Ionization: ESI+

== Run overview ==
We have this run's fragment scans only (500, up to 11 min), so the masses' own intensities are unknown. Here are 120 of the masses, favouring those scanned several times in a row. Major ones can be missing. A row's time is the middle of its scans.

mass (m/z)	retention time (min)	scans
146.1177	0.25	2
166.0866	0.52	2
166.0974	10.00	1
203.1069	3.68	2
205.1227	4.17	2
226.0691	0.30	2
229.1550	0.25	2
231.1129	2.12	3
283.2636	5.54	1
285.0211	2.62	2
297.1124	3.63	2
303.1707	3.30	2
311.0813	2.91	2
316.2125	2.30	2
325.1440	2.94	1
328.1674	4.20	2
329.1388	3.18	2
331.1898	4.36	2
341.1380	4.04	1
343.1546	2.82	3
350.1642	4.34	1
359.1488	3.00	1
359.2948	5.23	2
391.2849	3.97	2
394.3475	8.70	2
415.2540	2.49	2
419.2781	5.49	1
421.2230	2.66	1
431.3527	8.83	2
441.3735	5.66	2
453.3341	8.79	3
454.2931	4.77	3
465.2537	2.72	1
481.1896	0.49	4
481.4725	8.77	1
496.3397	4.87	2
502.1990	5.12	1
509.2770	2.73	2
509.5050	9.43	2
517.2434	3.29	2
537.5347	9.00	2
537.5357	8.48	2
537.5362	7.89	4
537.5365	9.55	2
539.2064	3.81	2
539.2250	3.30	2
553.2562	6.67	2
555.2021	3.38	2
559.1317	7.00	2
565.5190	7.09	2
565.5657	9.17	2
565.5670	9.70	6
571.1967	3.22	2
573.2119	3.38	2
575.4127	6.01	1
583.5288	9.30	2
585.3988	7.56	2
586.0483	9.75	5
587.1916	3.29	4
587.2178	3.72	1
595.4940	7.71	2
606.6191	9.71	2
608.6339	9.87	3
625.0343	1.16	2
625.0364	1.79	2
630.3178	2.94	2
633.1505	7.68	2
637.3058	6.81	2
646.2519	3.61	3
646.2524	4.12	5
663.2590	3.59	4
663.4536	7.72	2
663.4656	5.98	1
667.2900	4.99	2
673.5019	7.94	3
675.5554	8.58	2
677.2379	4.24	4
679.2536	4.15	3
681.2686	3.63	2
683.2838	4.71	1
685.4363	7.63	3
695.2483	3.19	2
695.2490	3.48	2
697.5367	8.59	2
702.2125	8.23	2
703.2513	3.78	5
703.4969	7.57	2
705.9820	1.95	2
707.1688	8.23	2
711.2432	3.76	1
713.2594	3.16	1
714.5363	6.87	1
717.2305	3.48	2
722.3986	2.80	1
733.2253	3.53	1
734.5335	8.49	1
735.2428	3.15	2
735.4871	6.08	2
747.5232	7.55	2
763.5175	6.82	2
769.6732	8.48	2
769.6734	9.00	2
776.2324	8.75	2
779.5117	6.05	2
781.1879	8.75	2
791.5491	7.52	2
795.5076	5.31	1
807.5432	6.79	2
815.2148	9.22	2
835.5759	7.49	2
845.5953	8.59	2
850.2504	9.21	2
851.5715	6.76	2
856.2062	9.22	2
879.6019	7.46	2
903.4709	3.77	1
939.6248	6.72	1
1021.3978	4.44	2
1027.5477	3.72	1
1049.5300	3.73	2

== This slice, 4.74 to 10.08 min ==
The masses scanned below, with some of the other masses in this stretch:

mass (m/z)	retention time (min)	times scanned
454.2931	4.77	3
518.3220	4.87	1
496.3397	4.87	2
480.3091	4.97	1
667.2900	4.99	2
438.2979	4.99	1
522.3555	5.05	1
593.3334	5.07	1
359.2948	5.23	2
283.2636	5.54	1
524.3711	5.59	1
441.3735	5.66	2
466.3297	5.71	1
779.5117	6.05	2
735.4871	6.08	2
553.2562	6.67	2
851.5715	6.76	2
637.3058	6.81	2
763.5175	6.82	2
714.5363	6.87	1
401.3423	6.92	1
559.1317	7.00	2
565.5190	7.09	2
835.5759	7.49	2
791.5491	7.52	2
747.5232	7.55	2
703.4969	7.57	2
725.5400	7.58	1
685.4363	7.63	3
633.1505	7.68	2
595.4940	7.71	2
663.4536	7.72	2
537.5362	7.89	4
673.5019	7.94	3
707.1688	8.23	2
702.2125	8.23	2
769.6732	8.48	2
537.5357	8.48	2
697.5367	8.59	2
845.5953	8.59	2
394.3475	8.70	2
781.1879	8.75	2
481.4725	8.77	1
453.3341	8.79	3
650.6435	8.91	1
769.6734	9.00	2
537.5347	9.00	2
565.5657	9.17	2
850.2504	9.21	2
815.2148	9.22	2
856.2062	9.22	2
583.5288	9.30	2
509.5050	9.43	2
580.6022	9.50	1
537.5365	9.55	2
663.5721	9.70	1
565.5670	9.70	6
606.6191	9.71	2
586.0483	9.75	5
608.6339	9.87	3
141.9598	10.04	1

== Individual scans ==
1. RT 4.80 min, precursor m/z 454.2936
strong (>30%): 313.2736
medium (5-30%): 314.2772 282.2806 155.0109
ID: Level 3: LPE 16:0 | C21H44NO7P | [M+H]+.
Fragment ions: 155.0109 C3H8O5P+; 282.2806 C18H36NO+; 313.2736 C19H37O3+

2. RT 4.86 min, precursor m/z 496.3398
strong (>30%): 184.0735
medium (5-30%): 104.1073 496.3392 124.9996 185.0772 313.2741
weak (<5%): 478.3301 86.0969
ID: lysophosphatidylcholine; LPC 16:0; C24H50NO7P; [M+H]+. Branching and the place of the chain on the backbone are not determined.
Fragment ions: 86.0969 C5H12N+; 104.1073 C5H14NO+; 124.9996 C2H6O4P+; 184.0735 C5H15NO4P+; 313.2741 C19H37O3+; 478.3301 C24H49NO6P+ loss of H2O; 496.3392 C24H51NO7P+ precursor

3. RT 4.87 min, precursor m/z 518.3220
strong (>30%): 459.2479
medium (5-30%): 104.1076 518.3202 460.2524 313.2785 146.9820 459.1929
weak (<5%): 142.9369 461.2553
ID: Appears at about the same time as scan 2, and the two masses fit one molecule, C24H50NO7P, as [M+H]+ there and [M+Na]+ here. [M+Na]+ of LPC 16:0, C24H50NO7P. (p = 0.95).
Fragment ions: 104.1076 C5H14NO+; 146.9820 C2H5NaO4P+; 459.2479 C21H41NaO7P+ loss of C3H9N; 518.3202 C24H50NNaO7P+ precursor

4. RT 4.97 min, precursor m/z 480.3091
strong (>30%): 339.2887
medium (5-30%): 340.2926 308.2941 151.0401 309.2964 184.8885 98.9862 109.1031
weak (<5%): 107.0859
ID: [M+H]+ of LPE 18:1, C23H46NO7P (rule-based lipid annotation). Double-bond position and branching are not determined.
Fragment ions: 107.0859 C8H11+; 151.0401 C8H7O3+; 308.2941 C20H38NO+; 339.2887 C21H39O3+

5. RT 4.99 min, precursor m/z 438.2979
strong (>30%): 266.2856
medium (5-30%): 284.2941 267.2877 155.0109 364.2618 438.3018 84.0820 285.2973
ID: [M+H]+ of C21H44NO6P. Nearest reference: LPE O-16:1; the fit is partial. (ether lysophosphatidylethanolamine).
Fragment ions: 155.0109 C3H8O5P+; 266.2856 C18H36N+; 284.2941 C18H38NO+; 364.2618 C18H39NO4P+ loss of C3H6O2; 438.3018 C21H45NO6P+ precursor

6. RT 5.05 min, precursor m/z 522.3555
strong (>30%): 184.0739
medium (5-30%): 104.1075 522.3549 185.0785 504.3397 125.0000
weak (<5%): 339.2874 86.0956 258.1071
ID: LPC 18:1, C26H52NO7P, [M+H]+; lysophosphatidylcholine by its class-specific fragments. The chain is known only by its carbons and double bonds.
Fragment ions: 86.0956 C5H12N+; 104.1075 C5H14NO+; 125.0000 C2H6O4P+; 184.0739 C5H15NO4P+; 522.3549 C26H53NO7P+ precursor

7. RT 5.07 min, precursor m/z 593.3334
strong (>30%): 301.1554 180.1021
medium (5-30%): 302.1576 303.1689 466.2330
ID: Likely formula C33H44N4O6 ([M+H]+, ion C33H45N4O6+). (p = 0.99). Likely class: Tetrapyrroles and derivatives.
Fragment ions: 180.1021 C10H14NO2+; 301.1554 C17H21N2O3+; 466.2330 C26H32N3O5+
Possible structures for C33H44N4O6 [M+H]+ (probability): Urobilinogen, CCC1=C(C)C(Cc2[nH]c(Cc3[nH]c(CC4NC(=O)C(C)=C4CC)c(C)c3CCC(=O)O)c(CCC(=O)O)c2C)NC1=O (0.45); something else (0.55)

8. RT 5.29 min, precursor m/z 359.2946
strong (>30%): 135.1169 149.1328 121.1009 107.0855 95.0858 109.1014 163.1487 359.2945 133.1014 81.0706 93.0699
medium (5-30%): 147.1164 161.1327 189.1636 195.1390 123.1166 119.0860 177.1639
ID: Ion formula C24H39O2+; adduct and structure open. (p = 1.00). Likely class: Steroids and steroid derivatives. Possibly formed in the source.
Fragment ions: 81.0706 C6H9+; 93.0699 C7H9+; 95.0858 C7H11+; 107.0855 C8H11+; 109.1014 C8H13+; 119.0860 C9H11+; 121.1009 C9H13+; 123.1166 C9H15+; 133.1014 C10H13+; 135.1169 C10H15+; 147.1164 C11H15+; 149.1328 C11H17+; 161.1327 C12H17+; 163.1487 C12H19+; 177.1639 C13H21+; 189.1636 C14H21+; 195.1390 C12H19O2+; 359.2945 C24H39O2+ precursor

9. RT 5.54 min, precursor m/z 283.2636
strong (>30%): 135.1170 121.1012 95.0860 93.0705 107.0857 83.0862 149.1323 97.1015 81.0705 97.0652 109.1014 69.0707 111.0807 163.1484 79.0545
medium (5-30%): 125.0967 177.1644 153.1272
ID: Ion formula C18H35O2+; adduct and structure open. (p = 1.00). Likely class: Fatty Acyls.
Fragment ions: 69.0707 C5H9+; 79.0545 C6H7+; 81.0705 C6H9+; 83.0862 C6H11+; 93.0705 C7H9+; 95.0860 C7H11+; 97.0652 C6H9O+; 97.1015 C7H13+; 107.0857 C8H11+; 109.1014 C8H13+; 111.0807 C7H11O+; 121.1012 C9H13+; 125.0967 C8H13O+; 135.1170 C10H15+; 149.1323 C11H17+; 153.1272 C10H17O+

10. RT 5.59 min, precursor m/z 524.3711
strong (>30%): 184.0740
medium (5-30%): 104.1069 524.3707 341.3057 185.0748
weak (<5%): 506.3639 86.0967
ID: lysophosphatidylcholine; LPC 18:0; C26H54NO7P; [M+H]+. Branching and the place of the chain on the backbone are not determined.
Fragment ions: 86.0967 C5H12N+; 104.1069 C5H14NO+; 184.0740 C5H15NO4P+; 341.3057 C21H41O3+; 524.3707 C26H55NO7P+ precursor

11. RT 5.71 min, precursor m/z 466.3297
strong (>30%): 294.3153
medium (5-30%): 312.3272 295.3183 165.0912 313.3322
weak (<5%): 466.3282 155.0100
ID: Likely formula C23H48NO6P ([M+H]+, ion C23H49NO6P+). (p = 0.97). Likely class: Glycerophospholipids.
Fragment ions: 155.0100 C3H8O5P+; 165.0912 C10H13O2+; 294.3153 C20H40N+; 312.3272 C20H42NO+; 466.3282 C23H49NO6P+ precursor
Possible structures for C23H48NO6P [M+H]+ (probability): CCCCCCCCC=CCCCCCCCCNCCOP(=O)(O)OCC(O)CO (in silico) (0.09); something else (0.91)

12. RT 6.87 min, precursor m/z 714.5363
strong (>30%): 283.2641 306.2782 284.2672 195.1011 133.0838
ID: [M+NH4]+ of C36H72O12; a weak lead is CCCCCCCCCCCCCCCC(=O)OCCOCCOCCOCCOCCOCCOCCOCCOCCOCCO or something close to it. (p = 0.67). Likely class: Fatty Acyls. A better scan would help confirm this.
Fragment ions: 195.1011 C11H15O3+; 283.2641 C18H35O2+

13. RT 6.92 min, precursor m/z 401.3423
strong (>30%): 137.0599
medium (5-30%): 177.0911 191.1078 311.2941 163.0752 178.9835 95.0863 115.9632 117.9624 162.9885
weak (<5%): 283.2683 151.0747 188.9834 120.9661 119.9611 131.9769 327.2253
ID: Ion formula C27H45O2+; adduct and structure open. (p = 0.99). Likely class: Prenol lipids.
Fragment ions: 95.0863 C7H11+; 137.0599 C8H9O2+; 151.0747 C9H11O2+; 163.0752 C10H11O2+; 177.0911 C11H13O2+; 191.1078 C12H15O2+; 311.2941 C20H39O2+ loss of C7H6

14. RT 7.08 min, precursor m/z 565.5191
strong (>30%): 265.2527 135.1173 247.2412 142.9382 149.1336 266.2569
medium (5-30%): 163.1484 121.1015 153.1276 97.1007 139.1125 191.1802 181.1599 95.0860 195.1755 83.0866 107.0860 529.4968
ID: Ion formula C36H69O4+; adduct and structure open. (p = 1.00). Likely class: Fatty Acyls.
Fragment ions: 83.0866 C6H11+; 95.0860 C7H11+; 97.1007 C7H13+; 107.0860 C8H11+; 121.1015 C9H13+; 135.1173 C10H15+; 139.1125 C9H15O+; 149.1336 C11H17+; 153.1276 C10H17O+; 163.1484 C12H19+; 181.1599 C12H21O+; 191.1802 C14H23+; 195.1755 C13H23O+; 265.2527 C18H33O+; 529.4968 C36H65O2+ loss of 2 H2O

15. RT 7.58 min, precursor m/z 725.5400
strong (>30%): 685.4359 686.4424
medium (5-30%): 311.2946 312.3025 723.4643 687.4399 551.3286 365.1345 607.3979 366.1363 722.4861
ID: Best ion formula, uncertain: C38H77O12+. This ion alone may not settle the call. Much of the strong signal is not assigned to this ion.

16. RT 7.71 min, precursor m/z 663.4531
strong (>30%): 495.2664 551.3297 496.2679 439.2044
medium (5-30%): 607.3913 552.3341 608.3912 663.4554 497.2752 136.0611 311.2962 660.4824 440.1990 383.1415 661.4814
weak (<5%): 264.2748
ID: Neutral formula C42H63O4P ([M+H]+); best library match Tris(2,4-di-tert-butylphenyl)phosphate, SMILES CC(C)(C)c1ccc(OP(=O)(Oc2ccc(C(C)(C)C)cc2C(C)(C)C)Oc2ccc(C(C)(C)C)cc2C(C)(C)C)c(C(C)(C)C)c1. (Organic phosphoric acids and derivatives).
Fragment ions: 383.1415 C22H24O4P+; 439.2044 C26H32O4P+; 495.2664 C30H40O4P+; 551.3297 C34H48O4P+; 607.3913 C38H56O4P+ loss of C4H8; 663.4554 C42H64O4P+ precursor

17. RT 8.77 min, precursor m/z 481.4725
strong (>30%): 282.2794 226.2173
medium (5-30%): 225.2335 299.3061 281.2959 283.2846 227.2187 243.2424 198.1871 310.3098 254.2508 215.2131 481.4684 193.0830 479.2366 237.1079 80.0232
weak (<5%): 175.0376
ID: Likely formula C30H60N2O2 ([M+H]+, ion C30H61N2O2+). (p = 0.97).
Fragment ions: 215.2131 C12H27N2O+; 225.2335 C14H29N2+; 226.2173 C14H28NO+; 281.2959 C18H37N2+; 282.2794 C18H36NO+; 299.3061 C18H39N2O+; 310.3098 C20H40NO+; 481.4684 C30H61N2O2+ precursor
Possible structures for C30H60N2O2 [M+H]+ (probability): CCCCCCCCCCCCCCCC(=O)NCCNC(=O)CCCCCCCCCCC (in silico) (0.18); something else (0.82)

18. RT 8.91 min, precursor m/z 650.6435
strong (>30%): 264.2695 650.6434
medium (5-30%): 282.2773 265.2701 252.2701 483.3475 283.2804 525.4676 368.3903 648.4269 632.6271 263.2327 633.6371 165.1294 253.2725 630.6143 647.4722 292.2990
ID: Best ion formula, uncertain: C42H84NO3+. A better scan would help confirm this. (p = 0.68).
Fragment ions: 264.2695 C18H34N+; 368.3903 C24H50NO+; 650.6434 C42H84NO3+ precursor

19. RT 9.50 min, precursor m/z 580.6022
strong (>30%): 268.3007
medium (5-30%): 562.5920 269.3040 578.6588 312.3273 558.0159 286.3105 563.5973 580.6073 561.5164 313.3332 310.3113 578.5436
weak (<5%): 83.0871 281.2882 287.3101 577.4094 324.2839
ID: Precursor loses H2O to 562.5920. Formula candidates: C38H78NO2+ 0.90. The first would be C38H77NO2 as [M+H]+. Assuming C38H78NO2+: assigned ions: 562.5920 C38H76NO+, 312.3273 C20H42NO+, 310.3113 C20H40NO+, 286.3105 C18H40NO+, 268.3007 C18H38N+.

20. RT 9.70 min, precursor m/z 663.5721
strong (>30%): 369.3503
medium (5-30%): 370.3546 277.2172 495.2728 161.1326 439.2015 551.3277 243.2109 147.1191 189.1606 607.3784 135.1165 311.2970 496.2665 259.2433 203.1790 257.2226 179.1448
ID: Best ion formula, uncertain: C45H75O3+.

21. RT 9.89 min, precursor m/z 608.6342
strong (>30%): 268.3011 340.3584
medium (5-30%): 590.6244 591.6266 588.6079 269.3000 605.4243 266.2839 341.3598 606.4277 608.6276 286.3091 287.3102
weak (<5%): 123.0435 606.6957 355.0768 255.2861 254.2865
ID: Likely formula C40H81NO2 ([M+H]+, ion C40H82NO2+). A better scan would help confirm this. (p = 0.89).
Fragment ions: 266.2839 C18H36N+; 268.3011 C18H38N+; 340.3584 C22H46NO+; 590.6244 C40H80NO+ loss of H2O
Possible structures for C40H81NO2 [M+H]+ (probability): N-[(2S,3R)-3-hydroxyoctadecan-2-yl]docosanamide, CCCCCCCCCCCCCCCCCCCCCC(=O)NC(C)C(O)CCCCCCCCCCCCCCC (0.20); CCCCCCCCCCCCCCCCCCCCCC(=O)NC(CO)CCCCCCCCCCCCCCCC (in silico) (0.03); something else (0.77)

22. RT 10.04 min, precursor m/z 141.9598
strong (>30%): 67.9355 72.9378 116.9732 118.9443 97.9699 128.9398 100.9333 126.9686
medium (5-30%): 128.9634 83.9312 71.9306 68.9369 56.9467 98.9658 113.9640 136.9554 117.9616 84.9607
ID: Likely inorganic or metal-containing ion. (p = 0.80)

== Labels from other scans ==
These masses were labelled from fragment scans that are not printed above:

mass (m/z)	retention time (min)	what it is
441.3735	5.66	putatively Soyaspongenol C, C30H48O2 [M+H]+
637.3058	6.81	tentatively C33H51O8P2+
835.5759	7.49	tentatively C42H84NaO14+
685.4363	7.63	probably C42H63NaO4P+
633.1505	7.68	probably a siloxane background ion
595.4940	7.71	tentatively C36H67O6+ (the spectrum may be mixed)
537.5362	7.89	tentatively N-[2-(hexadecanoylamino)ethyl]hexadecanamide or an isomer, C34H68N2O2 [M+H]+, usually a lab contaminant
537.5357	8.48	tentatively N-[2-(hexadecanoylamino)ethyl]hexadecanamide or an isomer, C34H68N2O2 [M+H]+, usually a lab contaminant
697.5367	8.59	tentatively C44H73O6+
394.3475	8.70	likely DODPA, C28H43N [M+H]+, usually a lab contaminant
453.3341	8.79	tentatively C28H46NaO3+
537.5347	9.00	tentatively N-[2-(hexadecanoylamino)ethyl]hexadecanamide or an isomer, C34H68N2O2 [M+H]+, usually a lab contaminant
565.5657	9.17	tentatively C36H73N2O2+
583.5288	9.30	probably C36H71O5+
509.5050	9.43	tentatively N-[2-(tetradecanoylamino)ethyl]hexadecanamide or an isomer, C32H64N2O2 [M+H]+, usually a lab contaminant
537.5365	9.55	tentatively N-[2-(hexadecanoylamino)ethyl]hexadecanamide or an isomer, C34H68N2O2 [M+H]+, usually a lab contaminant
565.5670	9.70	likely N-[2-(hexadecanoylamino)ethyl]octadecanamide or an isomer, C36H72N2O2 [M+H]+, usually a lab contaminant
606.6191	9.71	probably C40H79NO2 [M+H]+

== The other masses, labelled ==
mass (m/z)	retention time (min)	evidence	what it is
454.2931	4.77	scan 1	LPE 16:0, C21H44NO7P [M+H]+
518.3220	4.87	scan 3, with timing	probably [M+Na]+ of the molecule that gives 496.3397 (LPC 16:0)
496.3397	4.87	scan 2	LPC 16:0, C24H50NO7P [M+H]+
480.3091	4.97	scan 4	LPE 18:1, C23H46NO7P [M+H]+
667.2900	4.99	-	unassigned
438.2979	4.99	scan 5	tentatively LPE O-16:1 or an isomer, C21H44NO6P [M+H]+
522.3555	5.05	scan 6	LPC 18:1, C26H52NO7P [M+H]+
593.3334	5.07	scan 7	probably C33H44N4O6 [M+H]+
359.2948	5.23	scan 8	C24H39O2+
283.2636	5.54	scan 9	C18H35O2+
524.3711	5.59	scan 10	LPC 18:0, C26H54NO7P [M+H]+
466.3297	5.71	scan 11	probably C23H48NO6P [M+H]+
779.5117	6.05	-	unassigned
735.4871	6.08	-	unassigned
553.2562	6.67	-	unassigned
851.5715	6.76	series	likely an ethoxylated polymer, one of a series 44.026 Da apart in neutral mass
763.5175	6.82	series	likely an ethoxylated polymer, one of a series 44.026 Da apart in neutral mass
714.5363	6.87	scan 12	tentatively CCCCCCCCCCCCCCCC(=O)OCCOCCOCCOCCOCCOCCOCCOCCOCCOCCO or an isomer, C36H72O12 [M+NH4]+, usually a lab contaminant
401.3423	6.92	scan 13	C27H45O2+
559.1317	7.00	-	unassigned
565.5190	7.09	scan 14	C36H69O4+
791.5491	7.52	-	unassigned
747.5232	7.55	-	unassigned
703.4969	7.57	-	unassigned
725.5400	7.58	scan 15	tentatively C38H77O12+ (the spectrum may be mixed)
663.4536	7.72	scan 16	putatively Tris(2,4-di-tert-butylphenyl)phosphate, C42H63O4P [M+H]+, usually a lab contaminant
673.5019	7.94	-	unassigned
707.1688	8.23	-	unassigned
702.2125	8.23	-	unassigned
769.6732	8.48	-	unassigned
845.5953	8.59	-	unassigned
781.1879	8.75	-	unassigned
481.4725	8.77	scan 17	probably C30H60N2O2 [M+H]+
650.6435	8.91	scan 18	tentatively C42H84NO3+
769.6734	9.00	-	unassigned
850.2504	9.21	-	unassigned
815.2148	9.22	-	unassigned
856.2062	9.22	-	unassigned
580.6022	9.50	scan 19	unassigned
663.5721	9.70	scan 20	tentatively C45H75O3+
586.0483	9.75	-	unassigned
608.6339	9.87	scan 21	probably C40H81NO2 [M+H]+
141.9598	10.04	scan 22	probably an inorganic or metal-containing ion

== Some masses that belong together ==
- At 4.87 min, 2 masses probably come from one molecule, LPC 16:0 (C24H50NO7P): 496.3397 [M+H]+ and 518.3220 [M+Na]+.